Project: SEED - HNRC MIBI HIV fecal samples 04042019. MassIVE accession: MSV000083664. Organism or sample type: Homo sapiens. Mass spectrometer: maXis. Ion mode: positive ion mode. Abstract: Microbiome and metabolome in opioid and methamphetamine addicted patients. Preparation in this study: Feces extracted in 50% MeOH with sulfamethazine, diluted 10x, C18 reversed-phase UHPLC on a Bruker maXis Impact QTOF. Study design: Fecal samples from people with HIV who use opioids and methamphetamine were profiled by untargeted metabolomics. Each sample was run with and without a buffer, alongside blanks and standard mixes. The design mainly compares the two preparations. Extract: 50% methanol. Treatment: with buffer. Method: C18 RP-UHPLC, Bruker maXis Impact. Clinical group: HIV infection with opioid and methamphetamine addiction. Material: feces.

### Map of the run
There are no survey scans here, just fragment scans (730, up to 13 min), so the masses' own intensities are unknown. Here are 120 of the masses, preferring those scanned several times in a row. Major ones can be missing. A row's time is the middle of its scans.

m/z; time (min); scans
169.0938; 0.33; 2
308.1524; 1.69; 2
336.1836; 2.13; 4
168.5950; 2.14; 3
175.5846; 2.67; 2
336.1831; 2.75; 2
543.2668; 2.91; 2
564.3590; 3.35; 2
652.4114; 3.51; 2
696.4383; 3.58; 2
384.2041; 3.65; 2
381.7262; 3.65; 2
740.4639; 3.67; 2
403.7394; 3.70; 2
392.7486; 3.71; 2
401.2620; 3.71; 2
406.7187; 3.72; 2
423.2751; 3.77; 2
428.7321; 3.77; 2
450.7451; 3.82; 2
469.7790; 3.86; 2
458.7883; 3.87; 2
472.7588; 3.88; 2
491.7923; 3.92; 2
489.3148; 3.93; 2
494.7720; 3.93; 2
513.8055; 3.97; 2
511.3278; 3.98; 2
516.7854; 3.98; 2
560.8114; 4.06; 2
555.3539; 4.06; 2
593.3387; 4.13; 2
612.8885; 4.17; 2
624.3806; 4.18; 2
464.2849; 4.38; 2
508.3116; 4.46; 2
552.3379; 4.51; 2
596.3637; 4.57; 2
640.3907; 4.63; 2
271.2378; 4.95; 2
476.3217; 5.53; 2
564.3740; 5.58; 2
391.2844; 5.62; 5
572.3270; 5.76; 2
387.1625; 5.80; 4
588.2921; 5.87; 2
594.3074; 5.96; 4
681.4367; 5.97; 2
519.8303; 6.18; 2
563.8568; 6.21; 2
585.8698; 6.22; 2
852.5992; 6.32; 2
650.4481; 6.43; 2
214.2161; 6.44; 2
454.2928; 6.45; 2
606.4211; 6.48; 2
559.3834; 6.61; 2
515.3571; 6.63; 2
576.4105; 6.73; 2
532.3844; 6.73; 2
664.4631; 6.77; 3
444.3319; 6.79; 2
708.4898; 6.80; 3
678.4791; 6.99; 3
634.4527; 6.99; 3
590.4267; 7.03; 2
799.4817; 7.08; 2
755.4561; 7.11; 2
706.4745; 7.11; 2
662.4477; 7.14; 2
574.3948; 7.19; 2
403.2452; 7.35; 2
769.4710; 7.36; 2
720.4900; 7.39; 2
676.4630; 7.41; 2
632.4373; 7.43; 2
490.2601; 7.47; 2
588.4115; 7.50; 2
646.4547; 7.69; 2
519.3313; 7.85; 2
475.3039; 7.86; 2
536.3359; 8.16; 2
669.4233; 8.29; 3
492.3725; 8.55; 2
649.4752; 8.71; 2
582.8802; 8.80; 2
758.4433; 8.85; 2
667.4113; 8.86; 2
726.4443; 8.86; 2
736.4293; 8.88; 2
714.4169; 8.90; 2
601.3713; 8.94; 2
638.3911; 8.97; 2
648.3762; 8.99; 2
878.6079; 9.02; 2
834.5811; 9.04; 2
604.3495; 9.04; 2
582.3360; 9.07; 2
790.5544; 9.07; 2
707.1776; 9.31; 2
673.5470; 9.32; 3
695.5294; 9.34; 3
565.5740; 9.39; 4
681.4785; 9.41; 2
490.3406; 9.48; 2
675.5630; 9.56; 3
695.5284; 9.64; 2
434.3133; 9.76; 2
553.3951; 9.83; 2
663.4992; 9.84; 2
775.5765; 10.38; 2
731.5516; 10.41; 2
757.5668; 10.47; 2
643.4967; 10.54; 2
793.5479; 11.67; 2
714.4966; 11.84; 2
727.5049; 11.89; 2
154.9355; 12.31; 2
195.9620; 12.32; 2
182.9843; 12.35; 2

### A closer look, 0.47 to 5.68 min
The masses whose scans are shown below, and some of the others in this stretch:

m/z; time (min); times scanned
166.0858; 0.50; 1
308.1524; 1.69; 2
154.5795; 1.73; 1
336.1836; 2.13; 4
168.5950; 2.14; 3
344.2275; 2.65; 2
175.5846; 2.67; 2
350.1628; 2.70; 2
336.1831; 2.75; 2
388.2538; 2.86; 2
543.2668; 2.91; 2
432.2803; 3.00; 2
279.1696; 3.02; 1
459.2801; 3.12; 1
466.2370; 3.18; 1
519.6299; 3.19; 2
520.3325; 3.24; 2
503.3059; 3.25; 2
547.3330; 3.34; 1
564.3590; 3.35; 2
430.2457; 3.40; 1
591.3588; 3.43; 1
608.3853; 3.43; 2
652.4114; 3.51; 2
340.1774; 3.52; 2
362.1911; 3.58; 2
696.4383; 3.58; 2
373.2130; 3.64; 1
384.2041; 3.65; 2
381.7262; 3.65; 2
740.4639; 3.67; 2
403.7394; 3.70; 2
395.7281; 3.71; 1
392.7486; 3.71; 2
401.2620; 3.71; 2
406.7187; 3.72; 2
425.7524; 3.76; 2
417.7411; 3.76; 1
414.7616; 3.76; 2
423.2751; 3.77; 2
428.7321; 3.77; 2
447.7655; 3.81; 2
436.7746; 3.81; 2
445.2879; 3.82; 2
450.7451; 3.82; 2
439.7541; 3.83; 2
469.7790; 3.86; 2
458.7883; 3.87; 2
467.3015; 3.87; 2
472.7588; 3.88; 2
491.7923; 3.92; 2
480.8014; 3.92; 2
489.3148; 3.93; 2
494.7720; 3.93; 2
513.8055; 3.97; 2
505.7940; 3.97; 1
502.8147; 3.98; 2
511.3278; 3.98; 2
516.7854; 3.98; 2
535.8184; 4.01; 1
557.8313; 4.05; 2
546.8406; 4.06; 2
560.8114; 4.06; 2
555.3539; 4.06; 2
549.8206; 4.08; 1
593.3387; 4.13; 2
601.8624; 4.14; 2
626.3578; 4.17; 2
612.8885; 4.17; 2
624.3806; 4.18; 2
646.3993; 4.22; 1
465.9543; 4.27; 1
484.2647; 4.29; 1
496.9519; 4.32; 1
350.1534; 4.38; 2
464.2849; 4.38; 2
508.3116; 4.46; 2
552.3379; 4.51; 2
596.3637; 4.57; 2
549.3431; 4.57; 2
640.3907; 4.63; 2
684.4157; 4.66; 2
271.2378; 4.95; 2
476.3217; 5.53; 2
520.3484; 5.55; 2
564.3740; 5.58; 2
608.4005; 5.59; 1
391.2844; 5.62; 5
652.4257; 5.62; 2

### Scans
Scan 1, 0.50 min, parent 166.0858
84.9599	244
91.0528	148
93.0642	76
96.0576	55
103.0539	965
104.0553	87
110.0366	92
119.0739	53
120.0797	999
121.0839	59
[M+H]+ of C9H11NO2; best candidate, uncertain: Phenylalanine, NC(Cc1ccccc1)C(=O)O.
Peaks:
103.0539 = C8H7+
120.0797 = C8H10N+
Ranked candidates for C9H11NO2 [M+H]+:
Phenylalanine, NC(Cc1ccccc1)C(=O)O: 0.65
none of these: 0.35

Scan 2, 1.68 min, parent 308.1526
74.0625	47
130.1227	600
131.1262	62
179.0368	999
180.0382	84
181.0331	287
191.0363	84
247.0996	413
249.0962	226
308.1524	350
[M+H]+ of C16H22ClN3O: Cletoquine, CC(CCCNCCO)Nc1ccnc2cc(Cl)ccc12.
Peaks:
130.1227 = C7H16NO+
179.0368 = C9H8ClN2+
191.0363 = C10H8ClN2+
247.0996 = C14H16ClN2+
308.1524 = C16H23ClN3O+ precursor
Ranked candidates for C16H22ClN3O [M+H]+:
Cletoquine, CC(CCCNCCO)Nc1ccnc2cc(Cl)ccc12: 0.99
none of these: 0.01

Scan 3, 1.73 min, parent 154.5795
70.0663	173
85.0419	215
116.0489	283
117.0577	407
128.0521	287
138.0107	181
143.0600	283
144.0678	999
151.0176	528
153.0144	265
No confident formula. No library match.

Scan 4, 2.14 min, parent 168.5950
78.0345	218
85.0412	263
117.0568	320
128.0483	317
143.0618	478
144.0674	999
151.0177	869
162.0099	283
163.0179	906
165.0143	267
No confident formula. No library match.

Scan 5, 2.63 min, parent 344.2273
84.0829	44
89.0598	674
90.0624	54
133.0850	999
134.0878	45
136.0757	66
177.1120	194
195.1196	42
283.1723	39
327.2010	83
[M+NH4]+ of C14H30O8: heptaethylene glycol, OCCOCCOCCOCCOCCOCCOCCO. Class: Organooxygen compounds.
Peaks:
89.0598 = C4H9O2+
177.1120 = C8H17O4+
327.2010 = C14H31O8+
Ranked candidates for C14H30O8 [M+NH4]+:
heptaethylene glycol, OCCOCCOCCOCCOCCOCCOCCO: 0.95
none of these: 0.05

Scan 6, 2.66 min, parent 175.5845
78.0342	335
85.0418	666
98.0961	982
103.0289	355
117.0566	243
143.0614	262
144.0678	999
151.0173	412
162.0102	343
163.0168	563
No confident formula. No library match.

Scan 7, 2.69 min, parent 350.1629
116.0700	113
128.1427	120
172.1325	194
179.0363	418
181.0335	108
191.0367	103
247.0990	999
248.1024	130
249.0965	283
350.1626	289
Ion C18H25ClN3O2+, likely [M+H]+ of C18H24ClN3O2; structure open. Class: Quinolines and derivatives.
Peaks:
116.0700 = C5H10NO2+
128.1427 = C8H18N+
172.1325 = C9H18NO2+
179.0363 = C9H8ClN2+
191.0367 = C10H8ClN2+
247.0990 = C14H16ClN2+
350.1626 = C18H25ClN3O2+ precursor
Ranked candidates for C18H24ClN3O2 [M+H]+:
CCN(CCCC(C)Nc1ccnc2cc(Cl)ccc12)CC(=O)O (in silico): 0.22
none of these: 0.78

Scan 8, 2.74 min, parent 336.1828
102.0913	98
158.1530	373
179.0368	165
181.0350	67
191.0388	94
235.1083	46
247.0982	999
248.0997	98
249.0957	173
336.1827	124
C18H26ClN3O, seen as [M+H]+. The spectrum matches Hydroxychloroquine, CCN(CCO)CCCC(C)Nc1ccnc2cc(Cl)ccc12 (MSI level 2). No standard was run, so an isomer is possible.
Peaks:
102.0913 = C5H12NO+
158.1530 = C9H20NO+
179.0368 = C9H8ClN2+
247.0982 = C14H16ClN2+
336.1827 = C18H27ClN3O+ precursor

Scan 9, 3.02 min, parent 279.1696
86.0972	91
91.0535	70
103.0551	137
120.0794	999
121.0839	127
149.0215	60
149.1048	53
Best ion formula, uncertain: C15H23N2O3+. This scan alone may not settle the call.

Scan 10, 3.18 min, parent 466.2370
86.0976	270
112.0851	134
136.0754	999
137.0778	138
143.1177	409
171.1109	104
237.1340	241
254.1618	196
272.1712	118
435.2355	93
By mass alone: 143.1177 C7H15N2O+, 136.0754 C8H10NO+. Often a marker: 136.0754 (tyrosine immonium); isomers are possible. No confident formula. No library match.

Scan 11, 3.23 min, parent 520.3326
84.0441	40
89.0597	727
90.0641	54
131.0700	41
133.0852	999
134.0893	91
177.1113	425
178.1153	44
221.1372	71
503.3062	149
Level 2: undecaethylene glycol | C22H46O12 | [M+NH4]+ | OCCOCCOCCOCCOCCOCCOCCOCCOCCOCCOCCO.
Peaks:
89.0597 = C4H9O2+
131.0700 = C6H11O3+
177.1113 = C8H17O4+
221.1372 = C10H21O5+
503.3062 = C22H47O12+

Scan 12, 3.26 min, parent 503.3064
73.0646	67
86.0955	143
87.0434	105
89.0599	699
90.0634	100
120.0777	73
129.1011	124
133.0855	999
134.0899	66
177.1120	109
Elutes with scan 11, and together they fit one molecule, C22H46O12, as [M+NH4]+ there and [M+H]+ here. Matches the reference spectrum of undecaethylene glycol. Formula C22H46O12, ion [M+H]+, structure OCCOCCOCCOCCOCCOCCOCCOCCOCCOCCOCCO.
Peaks:
87.0434 = C4H7O2+
89.0599 = C4H9O2+
177.1120 = C8H17O4+

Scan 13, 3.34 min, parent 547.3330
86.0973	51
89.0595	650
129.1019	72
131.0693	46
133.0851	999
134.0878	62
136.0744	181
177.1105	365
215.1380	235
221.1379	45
[M+H]+ of C24H50O13, probably dodecaethylene glycol, OCCOCCOCCOCCOCCOCCOCCOCCOCCOCCOCCOCCO.
Peaks:
89.0595 = C4H9O2+
131.0693 = C6H11O3+
221.1379 = C10H21O5+
Ranked candidates for C24H50O13 [M+H]+:
dodecaethylene glycol, OCCOCCOCCOCCOCCOCCOCCOCCOCCOCCOCCOCCO: 0.89
none of these: 0.11

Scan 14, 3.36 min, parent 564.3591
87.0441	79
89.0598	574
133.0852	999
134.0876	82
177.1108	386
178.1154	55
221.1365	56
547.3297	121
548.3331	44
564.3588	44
Elutes with scan 13, and the two masses fit one molecule, C24H50O13, as [M+H]+ there and [M+NH4]+ here. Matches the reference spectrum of dodecaethylene glycol. Formula C24H50O13, ion [M+NH4]+, structure OCCOCCOCCOCCOCCOCCOCCOCCOCCOCCOCCOCCO.
Peaks:
87.0441 = C4H7O2+
89.0598 = C4H9O2+
177.1108 = C8H17O4+
547.3297 = C24H51O13+
564.3588 = C24H54NO13+ precursor

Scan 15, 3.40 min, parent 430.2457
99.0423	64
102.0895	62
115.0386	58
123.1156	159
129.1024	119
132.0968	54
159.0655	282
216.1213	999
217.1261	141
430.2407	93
By mass alone: 129.1024 C6H13N2O+, 115.0386 C5H7O3+. No confident formula. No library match.

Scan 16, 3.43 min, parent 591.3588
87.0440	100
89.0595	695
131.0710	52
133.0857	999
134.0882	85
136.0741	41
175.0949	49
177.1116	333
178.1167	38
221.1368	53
[M+H]+, C26H54O14, OCCOCCOCCOCCOCCOCCOCCOCCOCCOCCOCCOCCOCCO, HO-PEG13-OH [level 2].
Peaks:
87.0440 = C4H7O2+
89.0595 = C4H9O2+
177.1116 = C8H17O4+
221.1368 = C10H21O5+

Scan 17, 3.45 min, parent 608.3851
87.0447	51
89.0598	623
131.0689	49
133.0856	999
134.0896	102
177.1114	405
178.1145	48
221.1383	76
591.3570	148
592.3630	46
Elutes with scan 16, and together they fit one molecule, C26H54O14, as [M+H]+ there and [M+NH4]+ here. HO-PEG13-OH, C26H54O14, [M+NH4]+, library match (level 2). SMILES OCCOCCOCCOCCOCCOCCOCCOCCOCCOCCOCCOCCOCCO Stereochemistry is not determined.
Peaks:
87.0447 = C4H7O2+
89.0598 = C4H9O2+
177.1114 = C8H17O4+
221.1383 = C10H21O5+

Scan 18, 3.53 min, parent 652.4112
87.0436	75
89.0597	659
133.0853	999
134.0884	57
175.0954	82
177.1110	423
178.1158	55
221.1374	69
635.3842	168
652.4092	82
Tentative: HO-PEG14-OH (C28H58O15, [M+NH4]+), OCCOCCOCCOCCOCCOCCOCCOCCOCCOCCOCCOCCOCCOCCO, or a close isomer.
Peaks:
87.0436 = C4H7O2+
89.0597 = C4H9O2+
175.0954 = C8H15O4+
177.1110 = C8H17O4+
221.1374 = C10H21O5+
652.4092 = C28H62NO15+ precursor

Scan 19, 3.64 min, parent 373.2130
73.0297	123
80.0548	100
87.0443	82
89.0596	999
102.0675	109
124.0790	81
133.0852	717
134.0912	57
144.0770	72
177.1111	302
Likely magnesium adduct ion: MgC17H35NO4S+.

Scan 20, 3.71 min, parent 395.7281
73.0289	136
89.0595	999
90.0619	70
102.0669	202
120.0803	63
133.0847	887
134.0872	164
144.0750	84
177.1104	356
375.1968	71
By mass alone: 120.0803 C8H10N+, 89.0595 C4H9O2+. Often a marker: 89.0595 (polyethylene glycol unit); isomers are possible. No confident formula. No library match.

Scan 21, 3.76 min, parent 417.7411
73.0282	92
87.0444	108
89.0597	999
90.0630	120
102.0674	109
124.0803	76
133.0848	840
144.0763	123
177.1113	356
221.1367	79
By mass alone: 144.0763 C5H10N3O2+, 89.0597 C4H9O2+, 87.0444 C4H7O2+, 73.0282 C3H5O2+. Often a marker: 89.0597 (polyethylene glycol unit); isomers are possible. No confident formula. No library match.

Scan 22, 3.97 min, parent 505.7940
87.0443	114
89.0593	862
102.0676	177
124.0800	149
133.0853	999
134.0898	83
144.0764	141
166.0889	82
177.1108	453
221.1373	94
By mass alone: 144.0764 C5H10N3O2+, 89.0593 C4H9O2+, 87.0443 C4H7O2+. Often a marker: 89.0593 (polyethylene glycol unit); isomers are possible. No confident formula. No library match.

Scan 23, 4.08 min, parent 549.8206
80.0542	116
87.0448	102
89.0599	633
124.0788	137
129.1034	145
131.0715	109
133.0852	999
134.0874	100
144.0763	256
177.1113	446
By mass alone: 144.0763 C5H10N3O2+, 89.0599 C4H9O2+. Often a marker: 89.0599 (polyethylene glycol unit); isomers are possible. No confident formula. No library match.

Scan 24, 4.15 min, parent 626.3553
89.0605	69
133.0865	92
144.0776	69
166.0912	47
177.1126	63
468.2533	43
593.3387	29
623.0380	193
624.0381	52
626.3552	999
Best ion formula, uncertain: C32H52NO11+. This scan alone may not settle the call.

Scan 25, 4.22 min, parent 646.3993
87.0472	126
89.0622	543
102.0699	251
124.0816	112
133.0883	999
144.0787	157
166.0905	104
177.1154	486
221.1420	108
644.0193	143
Best ion formula, uncertain: C29H60NO14+. The call may need more than this one scan.

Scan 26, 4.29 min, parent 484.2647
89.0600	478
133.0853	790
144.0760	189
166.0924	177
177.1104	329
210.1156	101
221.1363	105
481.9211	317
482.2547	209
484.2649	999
By mass alone: 144.0760 C5H10N3O2+, 89.0600 C4H9O2+. Often a marker: 89.0600 (polyethylene glycol unit); isomers are possible. No confident formula. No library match.

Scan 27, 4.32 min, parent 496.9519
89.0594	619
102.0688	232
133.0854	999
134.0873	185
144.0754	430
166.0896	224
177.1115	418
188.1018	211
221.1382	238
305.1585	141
By mass alone: 89.0594 C4H9O2+. Often a marker: 89.0594 (polyethylene glycol unit); isomers are possible. No confident formula. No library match.

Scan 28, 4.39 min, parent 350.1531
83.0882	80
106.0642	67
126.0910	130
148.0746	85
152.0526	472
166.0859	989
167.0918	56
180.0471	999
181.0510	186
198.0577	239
Formula only (level 4): C17H23N3O3S, [M+H]+.
Peaks:
106.0642 = C7H8N+
126.0910 = C7H12NO+
148.0746 = C9H10NO+
152.0526 = C8H10NS+
166.0859 = C9H12NO2+
180.0471 = C9H10NOS+
198.0577 = C9H12NO2S+

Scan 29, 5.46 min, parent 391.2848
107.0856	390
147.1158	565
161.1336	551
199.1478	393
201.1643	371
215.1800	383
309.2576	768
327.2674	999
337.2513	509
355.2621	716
[M+H]+ of 12-Ketolithocholic acid (C24H38O4); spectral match. CC(CCC(=O)O)C1CCC2C3CCC4CC(O)CCC4(C)C3CC(=O)C12C.
Peaks:
107.0856 = C8H11+
147.1158 = C11H15+
199.1478 = C15H19+
309.2576 = C23H33+
327.2674 = C23H35O+
337.2513 = C24H33O+
355.2621 = C24H35O2+

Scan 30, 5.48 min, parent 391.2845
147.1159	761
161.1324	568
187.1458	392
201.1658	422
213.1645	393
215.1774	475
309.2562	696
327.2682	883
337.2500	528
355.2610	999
[M+H]+ of 12-Ketolithocholic acid (C24H38O4); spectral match. CC(CCC(=O)O)C1CCC2C3CCC4CC(O)CCC4(C)C3CC(=O)C12C A positional isomer or stereoisomer could give the same spectrum.
Peaks:
147.1159 = C11H15+
161.1324 = C12H17+
309.2562 = C23H33+
327.2682 = C23H35O+
355.2610 = C24H35O2+

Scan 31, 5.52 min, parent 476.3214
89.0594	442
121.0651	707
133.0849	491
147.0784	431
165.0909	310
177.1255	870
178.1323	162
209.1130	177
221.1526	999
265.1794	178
Ion C24H46NO8+, likely [M+NH4]+ of C24H42O8; structure open.
Peaks:
89.0594 = C4H9O2+
121.0651 = C8H9O+
165.0909 = C10H13O2+
221.1526 = C14H21O2+
Ranked candidates for C24H42O8 [M+NH4]+:
CC(C)(C)c1ccc(OCCOCCOCCOCCOCCOCCOCCO)cc1 (in silico): 0.20
none of these: 0.80

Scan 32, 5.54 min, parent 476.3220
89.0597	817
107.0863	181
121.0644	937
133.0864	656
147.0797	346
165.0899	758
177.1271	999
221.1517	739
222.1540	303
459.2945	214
Ion C24H46NO8+, likely [M+NH4]+ of C24H42O8; structure open. This scan alone may not settle the call.
Peaks:
89.0597 = C4H9O2+
121.0644 = C8H9O+
147.0797 = C10H11O+
165.0899 = C10H13O2+
177.1271 = C12H17O+
459.2945 = C24H43O8+
Ranked candidates for C24H42O8 [M+NH4]+:
CC(C)(C)c1ccc(OCCOCCOCCOCCOCCOCCOCCO)cc1 (in silico): 0.15
none of these: 0.85

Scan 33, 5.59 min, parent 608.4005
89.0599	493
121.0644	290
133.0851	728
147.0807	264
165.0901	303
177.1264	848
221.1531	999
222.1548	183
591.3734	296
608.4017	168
Tentatively CCCCc1ccc(OCCOCCOCCOCCOCCOCCOCCOCCOCCOCCO)cc1 or a related isomer (C30H54O11, [M+NH4]+). Class: Benzene and substituted derivatives.
Peaks:
89.0599 = C4H9O2+
121.0644 = C8H9O+
147.0807 = C10H11O+
165.0901 = C10H13O2+
177.1264 = C12H17O+
221.1531 = C14H21O2+
591.3734 = C30H55O11+
608.4017 = C30H58NO11+ precursor
Ranked candidates for C30H54O11 [M+NH4]+:
CCCCc1ccc(OCCOCCOCCOCCOCCOCCOCCOCCOCCOCCO)cc1: 0.24
CC(C)(C)c1ccc(OCCOCCOCCOCCOCCOCCOCCOCCOCCOCCO)cc1 (in silico): 0.09
none of these: 0.67

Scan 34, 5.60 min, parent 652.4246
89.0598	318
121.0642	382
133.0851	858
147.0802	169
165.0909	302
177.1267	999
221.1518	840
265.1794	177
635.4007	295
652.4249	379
Ion C32H62NO12+, likely [M+NH4]+ of C32H58O12; structure open. Class: Benzene and substituted derivatives.
Peaks:
89.0598 = C4H9O2+
121.0642 = C8H9O+
147.0802 = C10H11O+
165.0909 = C10H13O2+
177.1267 = C12H17O+
265.1794 = C16H25O3+
635.4007 = C32H59O12+
652.4249 = C32H62NO12+ precursor
Ranked candidates for C32H58O12 [M+NH4]+:
CC(C)(C)c1ccc(OCCOCCOCCOCCOCCOCCOCCOCCOCCOCCOCCO)cc1 (in silico): 0.22
none of these: 0.78

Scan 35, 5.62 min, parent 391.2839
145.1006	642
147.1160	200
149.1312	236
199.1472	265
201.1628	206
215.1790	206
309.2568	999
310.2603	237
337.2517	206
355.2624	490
Putatively 12-Ketolithocholic acid (C24H38O4, [M+H]+): CC(CCC(=O)O)C1CCC2C3CCC4CC(O)CCC4(C)C3CC(=O)C12C.
Peaks:
145.1006 = C11H13+
147.1160 = C11H15+
149.1312 = C11H17+
199.1472 = C15H19+
201.1628 = C15H21+
215.1790 = C16H23+
309.2568 = C23H33+
337.2517 = C24H33O+
355.2624 = C24H35O2+

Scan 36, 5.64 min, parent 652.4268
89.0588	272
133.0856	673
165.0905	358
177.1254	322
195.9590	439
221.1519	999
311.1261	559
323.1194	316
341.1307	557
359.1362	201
Best ion formula, uncertain: C32H62NO12+.
Peaks:
89.0588 = C4H9O2+
165.0905 = C10H13O2+
221.1519 = C14H21O2+
311.1261 = C19H19O4+

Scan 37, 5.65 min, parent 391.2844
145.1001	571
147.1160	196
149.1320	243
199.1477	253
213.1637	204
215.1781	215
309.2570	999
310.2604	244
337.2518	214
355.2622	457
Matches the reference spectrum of 12-Ketolithocholic acid. Formula C24H38O4, ion [M+H]+, structure CC(CCC(=O)O)C1CCC2C3CCC4CC(O)CCC4(C)C3CC(=O)C12C.
Peaks:
145.1001 = C11H13+
147.1160 = C11H15+
149.1320 = C11H17+
199.1477 = C15H19+
213.1637 = C16H21+
215.1781 = C16H23+
309.2570 = C23H33+
337.2518 = C24H33O+
355.2622 = C24H35O2+

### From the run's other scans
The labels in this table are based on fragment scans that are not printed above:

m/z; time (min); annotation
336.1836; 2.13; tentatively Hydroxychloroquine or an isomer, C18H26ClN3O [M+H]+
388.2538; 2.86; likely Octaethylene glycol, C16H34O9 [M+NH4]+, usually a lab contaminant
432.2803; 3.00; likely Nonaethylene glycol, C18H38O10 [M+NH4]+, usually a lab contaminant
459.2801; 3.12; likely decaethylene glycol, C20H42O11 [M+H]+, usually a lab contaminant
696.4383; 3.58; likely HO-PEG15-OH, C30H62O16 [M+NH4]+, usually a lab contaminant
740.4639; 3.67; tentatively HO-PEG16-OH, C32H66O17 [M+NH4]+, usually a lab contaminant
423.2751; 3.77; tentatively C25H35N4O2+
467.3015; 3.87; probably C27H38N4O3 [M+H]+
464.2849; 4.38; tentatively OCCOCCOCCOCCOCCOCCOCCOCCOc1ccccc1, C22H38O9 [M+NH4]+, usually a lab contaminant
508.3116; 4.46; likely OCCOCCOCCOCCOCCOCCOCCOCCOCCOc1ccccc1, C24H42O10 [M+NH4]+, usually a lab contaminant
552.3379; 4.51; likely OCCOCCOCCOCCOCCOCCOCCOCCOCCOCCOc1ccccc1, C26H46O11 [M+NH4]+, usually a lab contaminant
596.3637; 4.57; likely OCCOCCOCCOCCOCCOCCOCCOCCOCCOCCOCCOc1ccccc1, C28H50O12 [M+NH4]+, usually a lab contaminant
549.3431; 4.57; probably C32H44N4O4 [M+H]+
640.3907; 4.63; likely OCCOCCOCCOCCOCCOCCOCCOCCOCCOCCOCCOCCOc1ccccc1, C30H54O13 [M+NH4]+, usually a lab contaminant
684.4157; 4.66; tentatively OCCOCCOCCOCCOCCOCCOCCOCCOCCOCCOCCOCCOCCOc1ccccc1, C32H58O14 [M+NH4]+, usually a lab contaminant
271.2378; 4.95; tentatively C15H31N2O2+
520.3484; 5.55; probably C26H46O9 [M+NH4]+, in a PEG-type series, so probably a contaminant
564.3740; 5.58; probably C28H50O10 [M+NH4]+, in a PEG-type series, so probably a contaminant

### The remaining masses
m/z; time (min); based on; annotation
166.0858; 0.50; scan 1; tentatively Phenylalanine, C9H11NO2 [M+H]+
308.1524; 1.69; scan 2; Cletoquine, C16H22ClN3O [M+H]+
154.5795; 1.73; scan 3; unknown
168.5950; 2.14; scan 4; unknown
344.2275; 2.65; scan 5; heptaethylene glycol, C14H30O8 [M+NH4]+, usually a lab contaminant
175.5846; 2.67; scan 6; unknown
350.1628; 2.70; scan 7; probably C18H24ClN3O2 [M+H]+
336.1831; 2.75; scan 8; putatively Hydroxychloroquine, C18H26ClN3O [M+H]+
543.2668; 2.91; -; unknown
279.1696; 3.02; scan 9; tentatively C15H23N2O3+
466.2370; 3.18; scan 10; unknown
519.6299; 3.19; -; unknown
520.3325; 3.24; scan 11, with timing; probably [M+NH4]+ of the molecule that gives 503.3059 (putatively undecaethylene glycol), usually a lab contaminant
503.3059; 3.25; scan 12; putatively undecaethylene glycol, C22H46O12 [M+H]+, usually a lab contaminant
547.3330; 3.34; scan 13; likely dodecaethylene glycol, C24H50O13 [M+H]+, usually a lab contaminant
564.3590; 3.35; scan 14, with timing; probably [M+NH4]+ of the molecule that gives 547.3330 (likely dodecaethylene glycol), usually a lab contaminant
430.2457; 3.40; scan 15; unknown
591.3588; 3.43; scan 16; putatively HO-PEG13-OH, C26H54O14 [M+H]+, usually a lab contaminant
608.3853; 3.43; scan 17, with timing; probably [M+NH4]+ of the molecule that gives 591.3588 (putatively HO-PEG13-OH), usually a lab contaminant
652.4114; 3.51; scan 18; tentatively HO-PEG14-OH or an isomer, C28H58O15 [M+NH4]+, usually a lab contaminant
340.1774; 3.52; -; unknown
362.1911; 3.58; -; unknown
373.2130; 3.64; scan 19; probably a magnesium adduct ion
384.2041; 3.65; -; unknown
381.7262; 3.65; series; probably an ethoxylated polymer, in a series with steps of C2H4O
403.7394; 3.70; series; probably an ethoxylated polymer, in a series with steps of C2H4O
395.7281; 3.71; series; probably an ethoxylated polymer, in a series with steps of C2H4O
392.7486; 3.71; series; probably an ethoxylated polymer, in a series with steps of C2H4O
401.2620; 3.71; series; probably an ethoxylated polymer, in a series with steps of C2H4O
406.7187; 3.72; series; probably an ethoxylated polymer, in a series with steps of C2H4O
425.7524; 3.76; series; probably an ethoxylated polymer, in a series with steps of C2H4O
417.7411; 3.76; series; probably an ethoxylated polymer, in a series with steps of C2H4O
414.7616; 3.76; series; probably an ethoxylated polymer, in a series with steps of C2H4O
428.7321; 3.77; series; probably an ethoxylated polymer, in a series with steps of C2H4O
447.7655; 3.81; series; probably an ethoxylated polymer, in a series with steps of C2H4O
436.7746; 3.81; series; probably an ethoxylated polymer, in a series with steps of C2H4O
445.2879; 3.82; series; probably an ethoxylated polymer, in a series with steps of C2H4O
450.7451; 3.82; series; probably an ethoxylated polymer, in a series with steps of C2H4O
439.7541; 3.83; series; probably an ethoxylated polymer, in a series with steps of C2H4O
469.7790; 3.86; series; probably an ethoxylated polymer, in a series with steps of C2H4O
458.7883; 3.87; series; probably an ethoxylated polymer, in a series with steps of C2H4O
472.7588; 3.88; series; probably an ethoxylated polymer, in a series with steps of C2H4O
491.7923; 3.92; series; probably an ethoxylated polymer, in a series with steps of C2H4O
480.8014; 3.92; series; probably an ethoxylated polymer, in a series with steps of C2H4O
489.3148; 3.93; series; probably an ethoxylated polymer, in a series with steps of C2H4O
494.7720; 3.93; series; probably an ethoxylated polymer, in a series with steps of C2H4O
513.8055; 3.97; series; probably an ethoxylated polymer, in a series with steps of C2H4O
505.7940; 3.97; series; probably an ethoxylated polymer, in a series with steps of C2H4O
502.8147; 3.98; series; probably an ethoxylated polymer, in a series with steps of C2H4O
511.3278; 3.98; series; probably an ethoxylated polymer, in a series with steps of C2H4O
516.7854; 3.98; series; probably an ethoxylated polymer, in a series with steps of C2H4O
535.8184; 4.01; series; probably an ethoxylated polymer, in a series with steps of C2H4O
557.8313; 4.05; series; probably an ethoxylated polymer, in a series with steps of C2H4O
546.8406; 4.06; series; probably an ethoxylated polymer, in a series with steps of C2H4O
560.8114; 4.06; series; probably an ethoxylated polymer, in a series with steps of C2H4O
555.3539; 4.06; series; probably an ethoxylated polymer, in a series with steps of C2H4O
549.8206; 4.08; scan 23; unknown
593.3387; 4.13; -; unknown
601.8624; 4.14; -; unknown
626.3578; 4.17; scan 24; tentatively C32H52NO11+
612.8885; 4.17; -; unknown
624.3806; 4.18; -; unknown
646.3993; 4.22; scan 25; tentatively C29H60NO14+
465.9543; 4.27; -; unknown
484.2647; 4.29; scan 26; unknown
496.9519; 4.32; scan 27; unknown
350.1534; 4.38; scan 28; probably C17H23N3O3S [M+H]+
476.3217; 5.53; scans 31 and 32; probably C24H42O8 [M+NH4]+, in a PEG-type series, so probably a contaminant
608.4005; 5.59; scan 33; tentatively CCCCc1ccc(OCCOCCOCCOCCOCCOCCOCCOCCOCCOCCO)cc1 or an isomer, C30H54O11 [M+NH4]+, usually a lab contaminant
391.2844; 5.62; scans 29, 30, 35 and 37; putatively 12-Ketolithocholic acid, C24H38O4 [M+H]+
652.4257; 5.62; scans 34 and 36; probably C32H58O12 [M+NH4]+, in a PEG-type series, so probably a contaminant

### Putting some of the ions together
- At 3.25 min, 2 masses probably come from one molecule, putatively undecaethylene glycol (C22H46O12), usually a lab contaminant: 503.3059 [M+H]+ and 520.3325 [M+NH4]+.
- At 3.34 min, 2 masses probably come from one molecule, likely dodecaethylene glycol (C24H50O13), usually a lab contaminant: 547.3330 [M+H]+ and 564.3590 [M+NH4]+.
- At 3.43 min, 2 masses probably come from one molecule, putatively HO-PEG13-OH (C26H54O14), usually a lab contaminant: 591.3588 [M+H]+ and 608.3853 [M+NH4]+.